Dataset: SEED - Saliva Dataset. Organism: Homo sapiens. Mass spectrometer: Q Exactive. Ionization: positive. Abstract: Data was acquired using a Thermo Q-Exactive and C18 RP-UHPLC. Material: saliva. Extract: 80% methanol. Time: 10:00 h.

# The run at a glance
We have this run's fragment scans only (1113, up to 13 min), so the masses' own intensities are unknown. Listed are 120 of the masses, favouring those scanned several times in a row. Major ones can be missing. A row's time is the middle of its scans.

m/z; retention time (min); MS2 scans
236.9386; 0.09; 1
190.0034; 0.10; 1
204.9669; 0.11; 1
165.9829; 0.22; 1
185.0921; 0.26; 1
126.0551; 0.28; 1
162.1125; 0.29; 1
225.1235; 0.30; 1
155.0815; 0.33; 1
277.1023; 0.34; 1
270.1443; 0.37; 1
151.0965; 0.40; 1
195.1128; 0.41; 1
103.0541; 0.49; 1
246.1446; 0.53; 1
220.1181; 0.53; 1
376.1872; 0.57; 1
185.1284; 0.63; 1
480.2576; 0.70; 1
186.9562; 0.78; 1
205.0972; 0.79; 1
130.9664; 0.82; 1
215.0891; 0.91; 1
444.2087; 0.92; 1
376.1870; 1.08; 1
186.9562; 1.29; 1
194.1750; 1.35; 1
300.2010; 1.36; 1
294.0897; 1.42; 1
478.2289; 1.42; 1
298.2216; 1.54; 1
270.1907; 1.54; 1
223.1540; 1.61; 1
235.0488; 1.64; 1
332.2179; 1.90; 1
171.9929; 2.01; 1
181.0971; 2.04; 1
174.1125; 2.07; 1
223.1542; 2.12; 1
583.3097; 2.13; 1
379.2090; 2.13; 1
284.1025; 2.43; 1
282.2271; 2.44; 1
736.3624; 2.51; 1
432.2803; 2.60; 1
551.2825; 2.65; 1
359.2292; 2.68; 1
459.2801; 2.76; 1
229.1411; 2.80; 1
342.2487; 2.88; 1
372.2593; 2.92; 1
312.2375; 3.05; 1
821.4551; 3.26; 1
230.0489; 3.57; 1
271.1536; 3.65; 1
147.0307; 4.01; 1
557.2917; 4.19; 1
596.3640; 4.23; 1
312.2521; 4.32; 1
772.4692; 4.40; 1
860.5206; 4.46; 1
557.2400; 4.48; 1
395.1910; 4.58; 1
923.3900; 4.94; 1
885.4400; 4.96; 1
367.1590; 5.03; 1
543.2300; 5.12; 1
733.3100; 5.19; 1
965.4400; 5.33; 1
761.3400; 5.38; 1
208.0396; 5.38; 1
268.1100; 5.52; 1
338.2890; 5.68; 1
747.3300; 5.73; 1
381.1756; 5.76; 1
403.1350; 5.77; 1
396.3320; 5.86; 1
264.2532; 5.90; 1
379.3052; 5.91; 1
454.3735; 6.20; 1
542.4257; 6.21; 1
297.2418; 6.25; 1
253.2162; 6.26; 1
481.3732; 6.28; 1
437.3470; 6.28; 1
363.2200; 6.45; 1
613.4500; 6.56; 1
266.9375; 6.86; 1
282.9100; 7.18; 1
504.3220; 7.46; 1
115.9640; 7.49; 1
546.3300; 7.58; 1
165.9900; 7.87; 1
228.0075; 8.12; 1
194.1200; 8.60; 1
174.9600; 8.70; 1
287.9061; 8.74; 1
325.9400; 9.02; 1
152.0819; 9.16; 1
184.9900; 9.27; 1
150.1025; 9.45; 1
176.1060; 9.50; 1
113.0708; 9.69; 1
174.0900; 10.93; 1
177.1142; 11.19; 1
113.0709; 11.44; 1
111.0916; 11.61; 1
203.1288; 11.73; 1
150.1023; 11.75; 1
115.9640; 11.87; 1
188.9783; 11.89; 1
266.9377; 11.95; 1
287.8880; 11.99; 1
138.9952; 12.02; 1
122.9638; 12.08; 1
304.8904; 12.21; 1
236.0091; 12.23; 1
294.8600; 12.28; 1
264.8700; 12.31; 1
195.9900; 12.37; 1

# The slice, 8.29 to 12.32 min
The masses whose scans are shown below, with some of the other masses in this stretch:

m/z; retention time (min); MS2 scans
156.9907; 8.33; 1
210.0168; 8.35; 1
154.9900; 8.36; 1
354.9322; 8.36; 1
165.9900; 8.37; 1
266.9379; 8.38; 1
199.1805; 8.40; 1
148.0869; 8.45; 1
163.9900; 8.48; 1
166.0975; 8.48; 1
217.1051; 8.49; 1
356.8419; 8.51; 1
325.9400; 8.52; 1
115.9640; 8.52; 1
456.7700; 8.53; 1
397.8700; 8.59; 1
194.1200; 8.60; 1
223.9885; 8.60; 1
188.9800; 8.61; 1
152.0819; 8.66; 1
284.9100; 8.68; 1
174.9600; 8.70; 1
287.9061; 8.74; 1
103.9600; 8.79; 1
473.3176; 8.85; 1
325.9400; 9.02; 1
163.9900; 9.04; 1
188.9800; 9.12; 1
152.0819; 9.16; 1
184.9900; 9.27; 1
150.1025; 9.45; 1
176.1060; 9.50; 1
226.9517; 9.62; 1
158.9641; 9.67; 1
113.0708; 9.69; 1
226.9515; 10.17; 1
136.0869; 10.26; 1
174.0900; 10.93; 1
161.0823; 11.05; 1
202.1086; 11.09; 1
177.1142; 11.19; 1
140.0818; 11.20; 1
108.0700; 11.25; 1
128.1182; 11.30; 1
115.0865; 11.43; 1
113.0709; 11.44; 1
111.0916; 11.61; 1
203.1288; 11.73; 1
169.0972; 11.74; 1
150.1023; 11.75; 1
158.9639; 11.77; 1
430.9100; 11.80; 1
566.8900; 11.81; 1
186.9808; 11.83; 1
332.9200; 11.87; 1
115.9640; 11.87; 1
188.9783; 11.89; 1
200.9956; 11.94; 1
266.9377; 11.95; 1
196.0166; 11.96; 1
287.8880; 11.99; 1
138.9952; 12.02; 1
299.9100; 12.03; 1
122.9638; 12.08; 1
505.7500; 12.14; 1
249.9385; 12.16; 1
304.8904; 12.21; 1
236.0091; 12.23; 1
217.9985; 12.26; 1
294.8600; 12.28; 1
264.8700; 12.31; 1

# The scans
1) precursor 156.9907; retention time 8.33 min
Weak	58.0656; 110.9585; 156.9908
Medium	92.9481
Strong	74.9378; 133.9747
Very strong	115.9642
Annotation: Reads as inorganic or metal-containing ion.

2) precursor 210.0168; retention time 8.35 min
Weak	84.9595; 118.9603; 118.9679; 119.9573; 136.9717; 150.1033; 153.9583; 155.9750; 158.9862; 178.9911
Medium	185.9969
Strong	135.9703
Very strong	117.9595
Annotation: Reads as inorganic or metal-containing ion.

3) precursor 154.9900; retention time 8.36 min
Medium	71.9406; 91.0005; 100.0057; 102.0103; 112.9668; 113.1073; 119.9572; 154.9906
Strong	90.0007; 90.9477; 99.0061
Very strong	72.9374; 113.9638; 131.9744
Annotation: Likely iron adduct ion: FeC4H7N2O+.

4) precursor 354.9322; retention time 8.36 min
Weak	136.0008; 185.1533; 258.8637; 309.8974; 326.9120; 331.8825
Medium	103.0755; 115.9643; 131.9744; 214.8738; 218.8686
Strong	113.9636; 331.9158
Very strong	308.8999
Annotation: Reads as inorganic or metal-containing ion.

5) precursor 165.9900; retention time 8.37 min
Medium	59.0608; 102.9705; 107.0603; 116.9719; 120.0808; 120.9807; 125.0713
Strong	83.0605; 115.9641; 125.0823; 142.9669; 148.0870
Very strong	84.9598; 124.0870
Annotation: Unassigned.

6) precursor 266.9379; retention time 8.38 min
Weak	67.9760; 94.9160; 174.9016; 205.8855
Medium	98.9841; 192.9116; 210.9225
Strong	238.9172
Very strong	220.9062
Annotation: Reads as inorganic or metal-containing ion.

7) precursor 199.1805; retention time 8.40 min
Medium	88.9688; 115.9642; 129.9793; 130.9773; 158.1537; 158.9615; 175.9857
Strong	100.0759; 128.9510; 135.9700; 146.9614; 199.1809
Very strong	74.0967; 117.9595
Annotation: The ion is C11H23N2O+. A better scan would help confirm this. Some main peaks are unassigned, so the spectrum may be mixed.

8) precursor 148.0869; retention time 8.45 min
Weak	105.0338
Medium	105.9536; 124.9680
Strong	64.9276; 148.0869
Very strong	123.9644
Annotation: Ion formula probably C8H10N3+. A better scan would help confirm this. Some main peaks are unassigned, so the spectrum may be mixed.

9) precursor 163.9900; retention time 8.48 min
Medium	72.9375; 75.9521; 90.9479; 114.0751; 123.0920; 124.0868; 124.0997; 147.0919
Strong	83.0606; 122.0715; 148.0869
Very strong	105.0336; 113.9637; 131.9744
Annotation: Reads as inorganic or metal-containing ion.

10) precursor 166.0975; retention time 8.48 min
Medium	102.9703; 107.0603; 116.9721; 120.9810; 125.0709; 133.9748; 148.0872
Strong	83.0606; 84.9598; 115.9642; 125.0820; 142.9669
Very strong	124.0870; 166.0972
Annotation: Ion formula probably C8H12N3O+.
Possible structures for C8H11N3O [M+H]+ (probability): N-(4,6-dimethylpyrimidin-2-yl)acetamide, CC(=O)Nc1nc(C)cc(C)n1, p=0.04 | 1-(4,6-dimethyl-1,3,5-triazin-2-yl)propan-2-one, CC(=O)Cc1nc(C)nc(C)n1, p=0.03 | N-(2,6-dimethylpyrimidin-4-yl)acetamide, CC(=O)Nc1cc(C)nc(C)n1 (in silico), p=0.03 | none of these, p=0.90
Peak assignments: 166.0972 = C8H12N3O+ precursor | 148.0872 = C8H10N3+ loss of H2O | 125.0709 = C6H9N2O+ loss of C2H3N | 124.0870 = C6H10N3+ loss of C2H2O | 107.0603 = C6H7N2+ loss of C2H5NO | 83.0606 = C4H7N2+ loss of C4H5NO

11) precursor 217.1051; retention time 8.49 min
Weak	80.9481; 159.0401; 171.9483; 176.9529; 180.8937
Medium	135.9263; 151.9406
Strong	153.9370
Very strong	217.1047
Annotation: Reads as inorganic or metal-containing ion.

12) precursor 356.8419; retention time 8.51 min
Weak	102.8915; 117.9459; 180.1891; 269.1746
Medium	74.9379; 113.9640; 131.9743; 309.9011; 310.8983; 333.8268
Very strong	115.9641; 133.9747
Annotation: Reads as inorganic or metal-containing ion.

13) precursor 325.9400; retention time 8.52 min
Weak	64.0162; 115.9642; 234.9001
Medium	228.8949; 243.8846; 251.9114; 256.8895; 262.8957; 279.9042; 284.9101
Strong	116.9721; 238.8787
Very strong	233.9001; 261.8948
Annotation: Reads as inorganic or metal-containing ion.

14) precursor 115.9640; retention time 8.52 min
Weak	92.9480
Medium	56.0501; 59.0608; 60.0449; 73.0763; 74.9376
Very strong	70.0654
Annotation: No confident match or formula.

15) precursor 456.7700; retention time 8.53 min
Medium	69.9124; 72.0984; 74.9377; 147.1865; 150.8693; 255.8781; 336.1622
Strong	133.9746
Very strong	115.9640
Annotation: Reads as inorganic or metal-containing ion. A better scan would help confirm this.

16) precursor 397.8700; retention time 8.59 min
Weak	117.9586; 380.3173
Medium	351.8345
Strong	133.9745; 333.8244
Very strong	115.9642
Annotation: Reads as inorganic or metal-containing ion.

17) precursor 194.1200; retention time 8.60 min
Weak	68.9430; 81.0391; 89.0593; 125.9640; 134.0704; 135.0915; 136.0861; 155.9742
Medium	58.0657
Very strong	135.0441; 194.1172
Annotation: C11H16NO2+; most likely C11H15NO2 as [M+H]+. No structure assigned.
Peak assignments: 194.1172 = C11H16NO2+ precursor | 135.0441 = C8H7O2+ loss of C3H9N | 58.0657 = C3H8N+

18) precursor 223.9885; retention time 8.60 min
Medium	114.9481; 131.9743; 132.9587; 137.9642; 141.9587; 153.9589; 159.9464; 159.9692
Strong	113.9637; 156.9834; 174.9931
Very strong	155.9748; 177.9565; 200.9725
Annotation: Reads as inorganic or metal-containing ion.

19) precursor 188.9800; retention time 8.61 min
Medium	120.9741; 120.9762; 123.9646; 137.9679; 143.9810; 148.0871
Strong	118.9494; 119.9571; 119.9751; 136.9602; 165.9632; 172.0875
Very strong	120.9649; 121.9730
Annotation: Reads as inorganic or metal-containing ion.

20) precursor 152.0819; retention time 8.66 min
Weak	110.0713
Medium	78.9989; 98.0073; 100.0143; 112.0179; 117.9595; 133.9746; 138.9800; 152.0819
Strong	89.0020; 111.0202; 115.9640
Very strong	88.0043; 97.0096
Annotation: Ion formula probably C7H10N3O+. A better scan would help confirm this. Some main peaks are unassigned, so the spectrum may be mixed.

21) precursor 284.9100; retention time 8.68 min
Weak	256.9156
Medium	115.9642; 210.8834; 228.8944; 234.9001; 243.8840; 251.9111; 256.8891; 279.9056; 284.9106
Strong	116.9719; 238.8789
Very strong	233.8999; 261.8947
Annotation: Reads as inorganic or metal-containing ion.

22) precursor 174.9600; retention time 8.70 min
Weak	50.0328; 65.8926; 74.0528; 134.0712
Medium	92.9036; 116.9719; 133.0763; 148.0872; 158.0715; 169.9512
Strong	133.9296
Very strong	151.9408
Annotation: Reads as inorganic or metal-containing ion. A better scan would help confirm this.

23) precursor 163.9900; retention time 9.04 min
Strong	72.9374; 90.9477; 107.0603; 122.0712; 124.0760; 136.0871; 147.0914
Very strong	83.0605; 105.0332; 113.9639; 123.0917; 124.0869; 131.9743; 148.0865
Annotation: No annotation.

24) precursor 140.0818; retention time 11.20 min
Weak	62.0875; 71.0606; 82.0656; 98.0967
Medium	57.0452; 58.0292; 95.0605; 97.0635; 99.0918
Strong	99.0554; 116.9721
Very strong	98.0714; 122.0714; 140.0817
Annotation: C6H10N3O+; most likely C6H9N3O as [M+H]+. No structure assigned.
Peak assignments: 140.0817 = C6H10N3O+ precursor | 122.0714 = C6H8N3+ loss of H2O | 99.0554 = C4H7N2O+ loss of C2H3N | 98.0714 = C4H8N3+ loss of C2H2O | 95.0605 = C5H7N2+ loss of CH3NO | 58.0292 = C2H4NO+ loss of C4H6N2 | 57.0452 = C2H5N2+ loss of C4H5NO

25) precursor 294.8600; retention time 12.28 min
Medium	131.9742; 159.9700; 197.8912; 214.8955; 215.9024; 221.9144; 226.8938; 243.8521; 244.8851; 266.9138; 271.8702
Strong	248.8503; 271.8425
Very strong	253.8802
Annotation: Reads as inorganic or metal-containing ion.

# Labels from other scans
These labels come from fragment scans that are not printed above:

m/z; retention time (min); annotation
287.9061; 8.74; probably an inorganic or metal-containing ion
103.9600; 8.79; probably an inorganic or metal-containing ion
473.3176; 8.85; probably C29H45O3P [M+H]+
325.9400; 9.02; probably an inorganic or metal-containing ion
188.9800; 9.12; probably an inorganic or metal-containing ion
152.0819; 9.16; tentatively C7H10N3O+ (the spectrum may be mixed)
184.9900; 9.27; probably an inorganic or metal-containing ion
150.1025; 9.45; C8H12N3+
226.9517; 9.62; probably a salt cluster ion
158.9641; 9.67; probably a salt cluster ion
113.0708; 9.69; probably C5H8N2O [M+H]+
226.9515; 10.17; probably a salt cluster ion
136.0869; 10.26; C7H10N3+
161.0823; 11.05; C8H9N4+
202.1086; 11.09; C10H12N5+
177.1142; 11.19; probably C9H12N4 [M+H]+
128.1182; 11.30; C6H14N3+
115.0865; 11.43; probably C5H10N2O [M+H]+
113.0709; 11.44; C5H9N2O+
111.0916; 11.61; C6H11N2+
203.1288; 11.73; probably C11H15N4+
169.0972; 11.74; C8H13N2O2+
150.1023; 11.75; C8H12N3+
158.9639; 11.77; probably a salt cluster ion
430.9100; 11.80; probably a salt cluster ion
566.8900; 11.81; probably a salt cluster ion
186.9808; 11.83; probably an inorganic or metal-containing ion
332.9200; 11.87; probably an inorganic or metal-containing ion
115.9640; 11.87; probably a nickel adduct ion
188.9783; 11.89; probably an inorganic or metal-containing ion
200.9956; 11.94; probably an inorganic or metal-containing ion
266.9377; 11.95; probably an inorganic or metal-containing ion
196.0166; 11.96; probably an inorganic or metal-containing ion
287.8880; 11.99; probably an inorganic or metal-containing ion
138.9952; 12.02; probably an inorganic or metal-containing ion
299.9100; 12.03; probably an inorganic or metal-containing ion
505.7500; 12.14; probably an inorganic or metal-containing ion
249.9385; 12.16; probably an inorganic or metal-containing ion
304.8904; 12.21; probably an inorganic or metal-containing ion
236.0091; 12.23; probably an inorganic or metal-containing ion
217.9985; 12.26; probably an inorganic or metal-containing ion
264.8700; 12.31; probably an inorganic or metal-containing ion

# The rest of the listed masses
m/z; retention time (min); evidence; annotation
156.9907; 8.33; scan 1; probably an inorganic or metal-containing ion
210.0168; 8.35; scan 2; probably an inorganic or metal-containing ion
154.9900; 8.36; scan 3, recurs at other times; probably an iron adduct ion (perhaps background, or a peak's tail)
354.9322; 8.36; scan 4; probably an inorganic or metal-containing ion
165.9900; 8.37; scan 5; unlabelled
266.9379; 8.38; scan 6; probably an inorganic or metal-containing ion
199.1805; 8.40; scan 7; probably C11H23N2O+ (the spectrum may be mixed)
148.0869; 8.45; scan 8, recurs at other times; tentatively C8H10N3+ (the spectrum may be mixed) (perhaps background, or a peak's tail)
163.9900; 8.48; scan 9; probably an inorganic or metal-containing ion
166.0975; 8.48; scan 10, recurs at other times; tentatively C8H12N3O+ (perhaps background, or a peak's tail)
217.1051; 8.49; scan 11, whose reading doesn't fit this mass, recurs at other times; unlabelled (perhaps background, or a peak's tail)
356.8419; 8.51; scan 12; probably an inorganic or metal-containing ion
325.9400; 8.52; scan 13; probably an inorganic or metal-containing ion
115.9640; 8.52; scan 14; unlabelled
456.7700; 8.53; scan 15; probably an inorganic or metal-containing ion
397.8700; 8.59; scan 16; probably an inorganic or metal-containing ion
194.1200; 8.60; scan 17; probably C11H15NO2 [M+H]+
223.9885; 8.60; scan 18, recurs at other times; probably an inorganic or metal-containing ion (perhaps background, or a peak's tail)
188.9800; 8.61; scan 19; probably an inorganic or metal-containing ion
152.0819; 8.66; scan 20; tentatively C7H10N3O+ (the spectrum may be mixed)
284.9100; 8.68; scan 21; probably an inorganic or metal-containing ion
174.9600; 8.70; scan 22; probably an inorganic or metal-containing ion
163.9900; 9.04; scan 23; unlabelled
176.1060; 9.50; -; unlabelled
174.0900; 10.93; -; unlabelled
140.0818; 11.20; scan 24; probably C6H9N3O [M+H]+
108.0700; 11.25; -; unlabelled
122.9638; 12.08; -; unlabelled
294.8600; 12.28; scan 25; probably an inorganic or metal-containing ion